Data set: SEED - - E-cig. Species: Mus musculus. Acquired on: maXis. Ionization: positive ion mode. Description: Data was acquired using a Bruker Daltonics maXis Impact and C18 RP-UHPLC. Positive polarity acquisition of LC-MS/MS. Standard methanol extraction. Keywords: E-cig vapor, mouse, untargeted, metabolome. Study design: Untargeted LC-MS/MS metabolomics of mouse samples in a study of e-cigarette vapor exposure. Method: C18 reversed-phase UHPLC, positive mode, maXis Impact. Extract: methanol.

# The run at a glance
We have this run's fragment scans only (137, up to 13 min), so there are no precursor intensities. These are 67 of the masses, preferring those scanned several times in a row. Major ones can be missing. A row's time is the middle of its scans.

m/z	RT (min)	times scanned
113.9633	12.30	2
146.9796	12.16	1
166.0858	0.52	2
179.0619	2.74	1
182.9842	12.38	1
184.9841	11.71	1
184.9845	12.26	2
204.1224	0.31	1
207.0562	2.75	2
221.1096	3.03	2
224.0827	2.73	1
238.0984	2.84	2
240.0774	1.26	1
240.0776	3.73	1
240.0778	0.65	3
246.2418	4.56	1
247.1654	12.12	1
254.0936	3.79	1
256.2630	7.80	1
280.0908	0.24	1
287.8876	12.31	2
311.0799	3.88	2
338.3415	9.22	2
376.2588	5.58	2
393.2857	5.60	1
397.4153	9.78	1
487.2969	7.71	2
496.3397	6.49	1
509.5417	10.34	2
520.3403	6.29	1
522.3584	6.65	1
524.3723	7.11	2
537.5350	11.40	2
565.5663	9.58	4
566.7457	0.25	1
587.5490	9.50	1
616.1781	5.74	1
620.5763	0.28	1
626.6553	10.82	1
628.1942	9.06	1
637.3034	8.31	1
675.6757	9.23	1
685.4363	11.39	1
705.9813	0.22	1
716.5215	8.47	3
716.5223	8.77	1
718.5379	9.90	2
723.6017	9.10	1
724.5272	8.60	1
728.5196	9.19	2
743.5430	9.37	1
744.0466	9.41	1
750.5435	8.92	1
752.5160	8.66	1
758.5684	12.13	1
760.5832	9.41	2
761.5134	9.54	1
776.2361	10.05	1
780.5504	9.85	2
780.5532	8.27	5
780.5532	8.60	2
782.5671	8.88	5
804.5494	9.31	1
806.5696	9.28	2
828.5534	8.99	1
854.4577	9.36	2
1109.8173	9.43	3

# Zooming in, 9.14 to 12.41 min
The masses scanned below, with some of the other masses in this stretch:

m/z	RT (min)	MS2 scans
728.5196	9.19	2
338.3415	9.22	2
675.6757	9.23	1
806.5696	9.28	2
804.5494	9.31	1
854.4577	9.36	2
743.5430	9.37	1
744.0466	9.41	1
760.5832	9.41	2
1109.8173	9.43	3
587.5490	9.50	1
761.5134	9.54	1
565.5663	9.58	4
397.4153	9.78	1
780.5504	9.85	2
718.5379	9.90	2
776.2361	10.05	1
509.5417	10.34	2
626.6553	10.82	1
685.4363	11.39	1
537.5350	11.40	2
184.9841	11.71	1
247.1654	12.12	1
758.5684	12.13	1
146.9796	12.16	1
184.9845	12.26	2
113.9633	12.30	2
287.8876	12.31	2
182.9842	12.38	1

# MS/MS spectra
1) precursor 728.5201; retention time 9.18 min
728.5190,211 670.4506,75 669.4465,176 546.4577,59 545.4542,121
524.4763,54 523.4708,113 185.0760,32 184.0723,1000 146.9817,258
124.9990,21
Tentative composition C38H76NNaO8P+. Estimated probability 0.87.
Annotated peaks:
  146.9817 C2H5NaO4P+
  669.4465 C35H67NaO8P+
  728.5190 precursor

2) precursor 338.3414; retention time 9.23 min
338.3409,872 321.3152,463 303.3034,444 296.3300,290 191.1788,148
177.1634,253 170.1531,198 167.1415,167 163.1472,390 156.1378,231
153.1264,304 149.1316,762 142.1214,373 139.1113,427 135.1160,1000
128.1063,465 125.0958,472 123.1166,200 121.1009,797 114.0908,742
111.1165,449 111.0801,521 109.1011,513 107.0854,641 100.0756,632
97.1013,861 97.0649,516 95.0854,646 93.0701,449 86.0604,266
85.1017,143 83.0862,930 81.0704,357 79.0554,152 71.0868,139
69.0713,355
Composition C22H44NO+; not identified further. Estimated probability 1.00.
Annotated peaks:
  79.0554 C6H7+
  81.0704 C6H9+
  83.0862 C6H11+
  85.1017 C6H13+
  86.0604 C4H8NO+
  93.0701 C7H9+
  95.0854 C7H11+
  97.0649 C6H9O+
  97.1013 C7H13+
  100.0756 C5H10NO+
  107.0854 C8H11+
  109.1011 C8H13+
  111.0801 C7H11O+
  111.1165 C8H15+
  114.0908 C6H12NO+
  121.1009 C9H13+
  123.1166 C9H15+
  125.0958 C8H13O+
  128.1063 C7H14NO+
  135.1160 C10H15+
  139.1113 C9H15O+
  142.1214 C8H16NO+
  149.1316 C11H17+
  153.1264 C10H17O+
  156.1378 C9H18NO+
  163.1472 C12H19+
  167.1415 C11H19O+
  170.1531 C10H20NO+
  177.1634 C13H21+
  296.3300 C20H42N+
  303.3034 C22H39+
  321.3152 C22H41O+
  338.3409 precursor

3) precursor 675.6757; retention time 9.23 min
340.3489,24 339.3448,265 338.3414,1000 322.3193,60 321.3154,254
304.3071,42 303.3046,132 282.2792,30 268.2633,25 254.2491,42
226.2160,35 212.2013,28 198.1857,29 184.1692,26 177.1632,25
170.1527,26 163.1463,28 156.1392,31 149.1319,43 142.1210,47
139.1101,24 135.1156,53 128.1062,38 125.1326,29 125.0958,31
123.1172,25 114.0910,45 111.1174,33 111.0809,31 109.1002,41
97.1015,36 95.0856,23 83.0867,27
Composition C44H87N2O2+; not identified further. Estimated probability 0.99.
Annotated peaks:
  109.1002 C8H13+
  114.0910 C6H12NO+
  135.1156 C10H15+
  142.1210 C8H16NO+
  149.1319 C11H17+
  254.2491 C16H32NO+
  303.3046 C22H39+
  321.3154 C22H41O+
  338.3414 C22H44NO+

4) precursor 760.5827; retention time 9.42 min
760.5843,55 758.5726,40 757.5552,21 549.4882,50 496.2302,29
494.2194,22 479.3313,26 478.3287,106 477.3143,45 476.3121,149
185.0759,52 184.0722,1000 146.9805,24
C42H83NO8P+; most likely C42H82NO8P as [M+H]+. No structure assigned. Estimated probability 0.95.
Annotated peaks:
  184.0722 C5H15NO4P+
  476.3121 C24H47NO6P+
  478.3287 C24H49NO6P+
  549.4882 C35H65O4+
  760.5843 precursor

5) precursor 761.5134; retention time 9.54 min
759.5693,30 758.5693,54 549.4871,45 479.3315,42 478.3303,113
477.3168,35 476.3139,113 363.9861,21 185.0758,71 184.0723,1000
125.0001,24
Probably PS 34:2, C40H74NO10P, as [M+H]+. What was isolated is the M+1 isotope of that ion. Estimated probability 0.84.

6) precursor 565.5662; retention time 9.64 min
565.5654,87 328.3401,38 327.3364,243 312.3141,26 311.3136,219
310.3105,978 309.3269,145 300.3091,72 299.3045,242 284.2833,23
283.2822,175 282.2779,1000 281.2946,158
[M+H]+ of C36H72N2O2; probably N-[2-(hexadecanoylamino)ethyl]octadecanamide, CCCCCCCCCCCCCCCCCC(=O)NCCNC(=O)CCCCCCCCCCCCCCC or a near isomer. Estimated probability 0.73.
Annotated peaks:
  281.2946 C18H37N2+
  282.2779 C18H36NO+
  299.3045 C18H39N2O+
  309.3269 C20H41N2+
  310.3105 C20H40NO+
  327.3364 C20H43N2O+
  565.5654 precursor

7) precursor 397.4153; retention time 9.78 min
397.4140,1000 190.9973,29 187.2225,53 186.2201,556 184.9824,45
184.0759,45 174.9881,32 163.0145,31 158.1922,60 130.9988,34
C25H53N2O+; most likely C25H52N2O as [M+H]+. No structure assigned. A better scan would help confirm this. Estimated probability 0.92.
Structure candidates for C25H52N2O [M+H]+, most likely first:
  1,3-didodecylurea, CCCCCCCCCCCCNC(=O)NCCCCCCCCCCCC: 0.44
  other: 0.56
Annotated peaks:
  186.2201 C12H28N+
  397.4140 precursor

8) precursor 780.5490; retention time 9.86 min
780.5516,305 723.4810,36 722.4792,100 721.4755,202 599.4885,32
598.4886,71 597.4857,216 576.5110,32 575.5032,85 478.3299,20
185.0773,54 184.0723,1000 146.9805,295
Tentative composition C42H80NNaO8P+. Estimated probability 0.62.
Annotated peaks:
  146.9805 C2H5NaO4P+
  721.4755 C39H71NaO8P+
  780.5516 precursor

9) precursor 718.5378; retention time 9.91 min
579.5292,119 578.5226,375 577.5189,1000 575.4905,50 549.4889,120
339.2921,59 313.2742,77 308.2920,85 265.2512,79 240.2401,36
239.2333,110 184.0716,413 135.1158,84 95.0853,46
Composition C39H77NO8P+; not identified further. Estimated probability 1.00.
Annotated peaks:
  95.0853 C7H11+
  135.1158 C10H15+
  184.0716 C5H15NO4P+
  265.2512 C18H33O+
  308.2920 C20H38NO+
  313.2742 C19H37O3+
  577.5189 C37H69O4+

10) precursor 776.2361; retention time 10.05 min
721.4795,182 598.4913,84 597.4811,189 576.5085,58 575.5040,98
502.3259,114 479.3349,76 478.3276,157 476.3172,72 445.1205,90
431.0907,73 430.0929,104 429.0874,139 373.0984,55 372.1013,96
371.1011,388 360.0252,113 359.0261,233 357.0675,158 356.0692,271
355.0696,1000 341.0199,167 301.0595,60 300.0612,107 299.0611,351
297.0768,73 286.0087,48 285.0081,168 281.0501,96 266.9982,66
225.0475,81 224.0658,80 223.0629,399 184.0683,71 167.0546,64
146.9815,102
Likely siloxane background ion. Estimated probability 0.95.

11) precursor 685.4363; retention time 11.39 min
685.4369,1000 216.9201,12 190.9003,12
Tentative composition C42H63NaO4P+. Another ion of the same compound would help confirm this.

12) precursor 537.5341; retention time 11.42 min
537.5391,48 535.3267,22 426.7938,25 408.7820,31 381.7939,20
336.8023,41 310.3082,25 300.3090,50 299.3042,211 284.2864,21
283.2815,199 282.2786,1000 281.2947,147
Tentatively N-[2-(hexadecanoylamino)ethyl]hexadecanamide, CCCCCCCCCCCCCCCC(=O)NCCNC(=O)CCCCCCCCCCCCCCC or a related isomer (C34H68N2O2, [M+H]+). A better scan would help confirm this. Estimated probability 0.67.
Annotated peaks:
  281.2947 C18H37N2+
  282.2786 C18H36NO+
  299.3042 C18H39N2O+
  537.5391 precursor

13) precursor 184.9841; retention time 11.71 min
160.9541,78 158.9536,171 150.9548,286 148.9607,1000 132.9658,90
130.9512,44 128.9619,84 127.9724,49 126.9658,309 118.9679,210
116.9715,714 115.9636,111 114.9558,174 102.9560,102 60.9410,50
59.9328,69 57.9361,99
Likely inorganic or metal-containing ion. Estimated probability 0.80.

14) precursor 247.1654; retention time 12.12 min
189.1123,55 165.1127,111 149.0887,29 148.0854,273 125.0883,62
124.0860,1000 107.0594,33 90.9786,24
Tentative composition C12H19N6+. Estimated probability 0.74.
Annotated peaks:
  124.0860 C6H10N3+
  148.0854 C8H10N3+
  165.1127 C8H13N4+
  189.1123 C10H13N4+

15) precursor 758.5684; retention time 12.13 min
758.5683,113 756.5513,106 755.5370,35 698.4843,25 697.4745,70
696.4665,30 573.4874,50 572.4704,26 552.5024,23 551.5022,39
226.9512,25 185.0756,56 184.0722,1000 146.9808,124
C42H81NO8P+; most likely C42H80NO8P as [M+H]+. No structure assigned. Estimated probability 0.96.
Annotated peaks:
  184.0722 C5H15NO4P+
  573.4874 C37H65O4+
  758.5683 precursor

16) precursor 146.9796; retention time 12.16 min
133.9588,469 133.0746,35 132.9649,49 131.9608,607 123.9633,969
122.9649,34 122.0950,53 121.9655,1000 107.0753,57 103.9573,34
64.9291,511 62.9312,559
Likely inorganic or metal-containing ion. Estimated probability 0.80.

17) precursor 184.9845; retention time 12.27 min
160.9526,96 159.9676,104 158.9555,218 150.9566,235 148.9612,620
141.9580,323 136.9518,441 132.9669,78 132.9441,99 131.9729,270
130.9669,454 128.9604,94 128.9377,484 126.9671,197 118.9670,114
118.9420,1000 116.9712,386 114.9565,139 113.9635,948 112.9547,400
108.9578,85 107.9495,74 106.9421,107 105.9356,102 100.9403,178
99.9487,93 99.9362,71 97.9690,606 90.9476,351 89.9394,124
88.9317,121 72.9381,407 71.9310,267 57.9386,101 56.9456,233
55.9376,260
Likely inorganic or metal-containing ion. Estimated probability 0.80.

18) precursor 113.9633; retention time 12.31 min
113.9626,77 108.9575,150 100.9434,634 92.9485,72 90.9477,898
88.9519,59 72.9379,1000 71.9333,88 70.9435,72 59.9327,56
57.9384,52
Likely inorganic or metal-containing ion. Estimated probability 0.80.

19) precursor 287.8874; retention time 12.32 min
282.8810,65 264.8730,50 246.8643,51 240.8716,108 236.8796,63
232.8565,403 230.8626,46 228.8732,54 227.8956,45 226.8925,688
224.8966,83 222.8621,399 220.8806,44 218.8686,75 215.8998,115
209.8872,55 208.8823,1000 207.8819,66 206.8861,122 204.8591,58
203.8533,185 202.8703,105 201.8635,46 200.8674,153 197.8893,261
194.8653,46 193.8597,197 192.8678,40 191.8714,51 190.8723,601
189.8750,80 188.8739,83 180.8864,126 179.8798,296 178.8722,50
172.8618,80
Likely inorganic or metal-containing ion. Estimated probability 0.80.

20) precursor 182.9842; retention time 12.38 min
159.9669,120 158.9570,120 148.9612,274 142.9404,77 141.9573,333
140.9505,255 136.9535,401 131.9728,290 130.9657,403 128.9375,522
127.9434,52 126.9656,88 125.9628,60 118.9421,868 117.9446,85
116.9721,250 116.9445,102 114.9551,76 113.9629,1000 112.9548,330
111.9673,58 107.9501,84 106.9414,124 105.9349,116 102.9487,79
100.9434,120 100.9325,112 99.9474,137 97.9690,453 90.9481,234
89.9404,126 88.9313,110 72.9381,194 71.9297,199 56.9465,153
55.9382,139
Likely inorganic or metal-containing ion. Estimated probability 0.80.

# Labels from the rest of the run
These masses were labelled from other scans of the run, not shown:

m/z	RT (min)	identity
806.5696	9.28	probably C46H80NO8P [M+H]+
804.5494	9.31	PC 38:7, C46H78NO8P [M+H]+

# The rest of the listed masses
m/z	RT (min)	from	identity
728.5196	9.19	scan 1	tentatively C38H76NNaO8P+
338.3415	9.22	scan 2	C22H44NO+
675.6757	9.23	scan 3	C44H87N2O2+
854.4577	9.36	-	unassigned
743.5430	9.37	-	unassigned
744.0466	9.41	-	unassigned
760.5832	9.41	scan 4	probably C42H82NO8P [M+H]+
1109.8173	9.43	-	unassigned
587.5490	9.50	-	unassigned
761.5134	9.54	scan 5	perhaps an isotope peak of C40H75NO10P+
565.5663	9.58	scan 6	likely N-[2-(hexadecanoylamino)ethyl]octadecanamide or an isomer, C36H72N2O2 [M+H]+, usually a lab contaminant
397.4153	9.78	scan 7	probably C25H52N2O [M+H]+
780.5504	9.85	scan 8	tentatively C42H80NNaO8P+
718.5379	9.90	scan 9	C39H77NO8P+
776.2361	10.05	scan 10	probably a siloxane background ion
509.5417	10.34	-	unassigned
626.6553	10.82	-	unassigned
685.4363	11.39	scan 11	tentatively C42H63NaO4P+
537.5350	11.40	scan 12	tentatively N-[2-(hexadecanoylamino)ethyl]hexadecanamide or an isomer, C34H68N2O2 [M+H]+, usually a lab contaminant
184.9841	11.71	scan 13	probably an inorganic or metal-containing ion
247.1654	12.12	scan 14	tentatively C12H19N6+
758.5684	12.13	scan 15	probably C42H80NO8P [M+H]+
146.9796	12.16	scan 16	probably an inorganic or metal-containing ion
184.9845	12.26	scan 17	probably an inorganic or metal-containing ion
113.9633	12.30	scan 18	probably an inorganic or metal-containing ion
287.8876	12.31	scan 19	probably an inorganic or metal-containing ion
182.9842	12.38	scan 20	probably an inorganic or metal-containing ion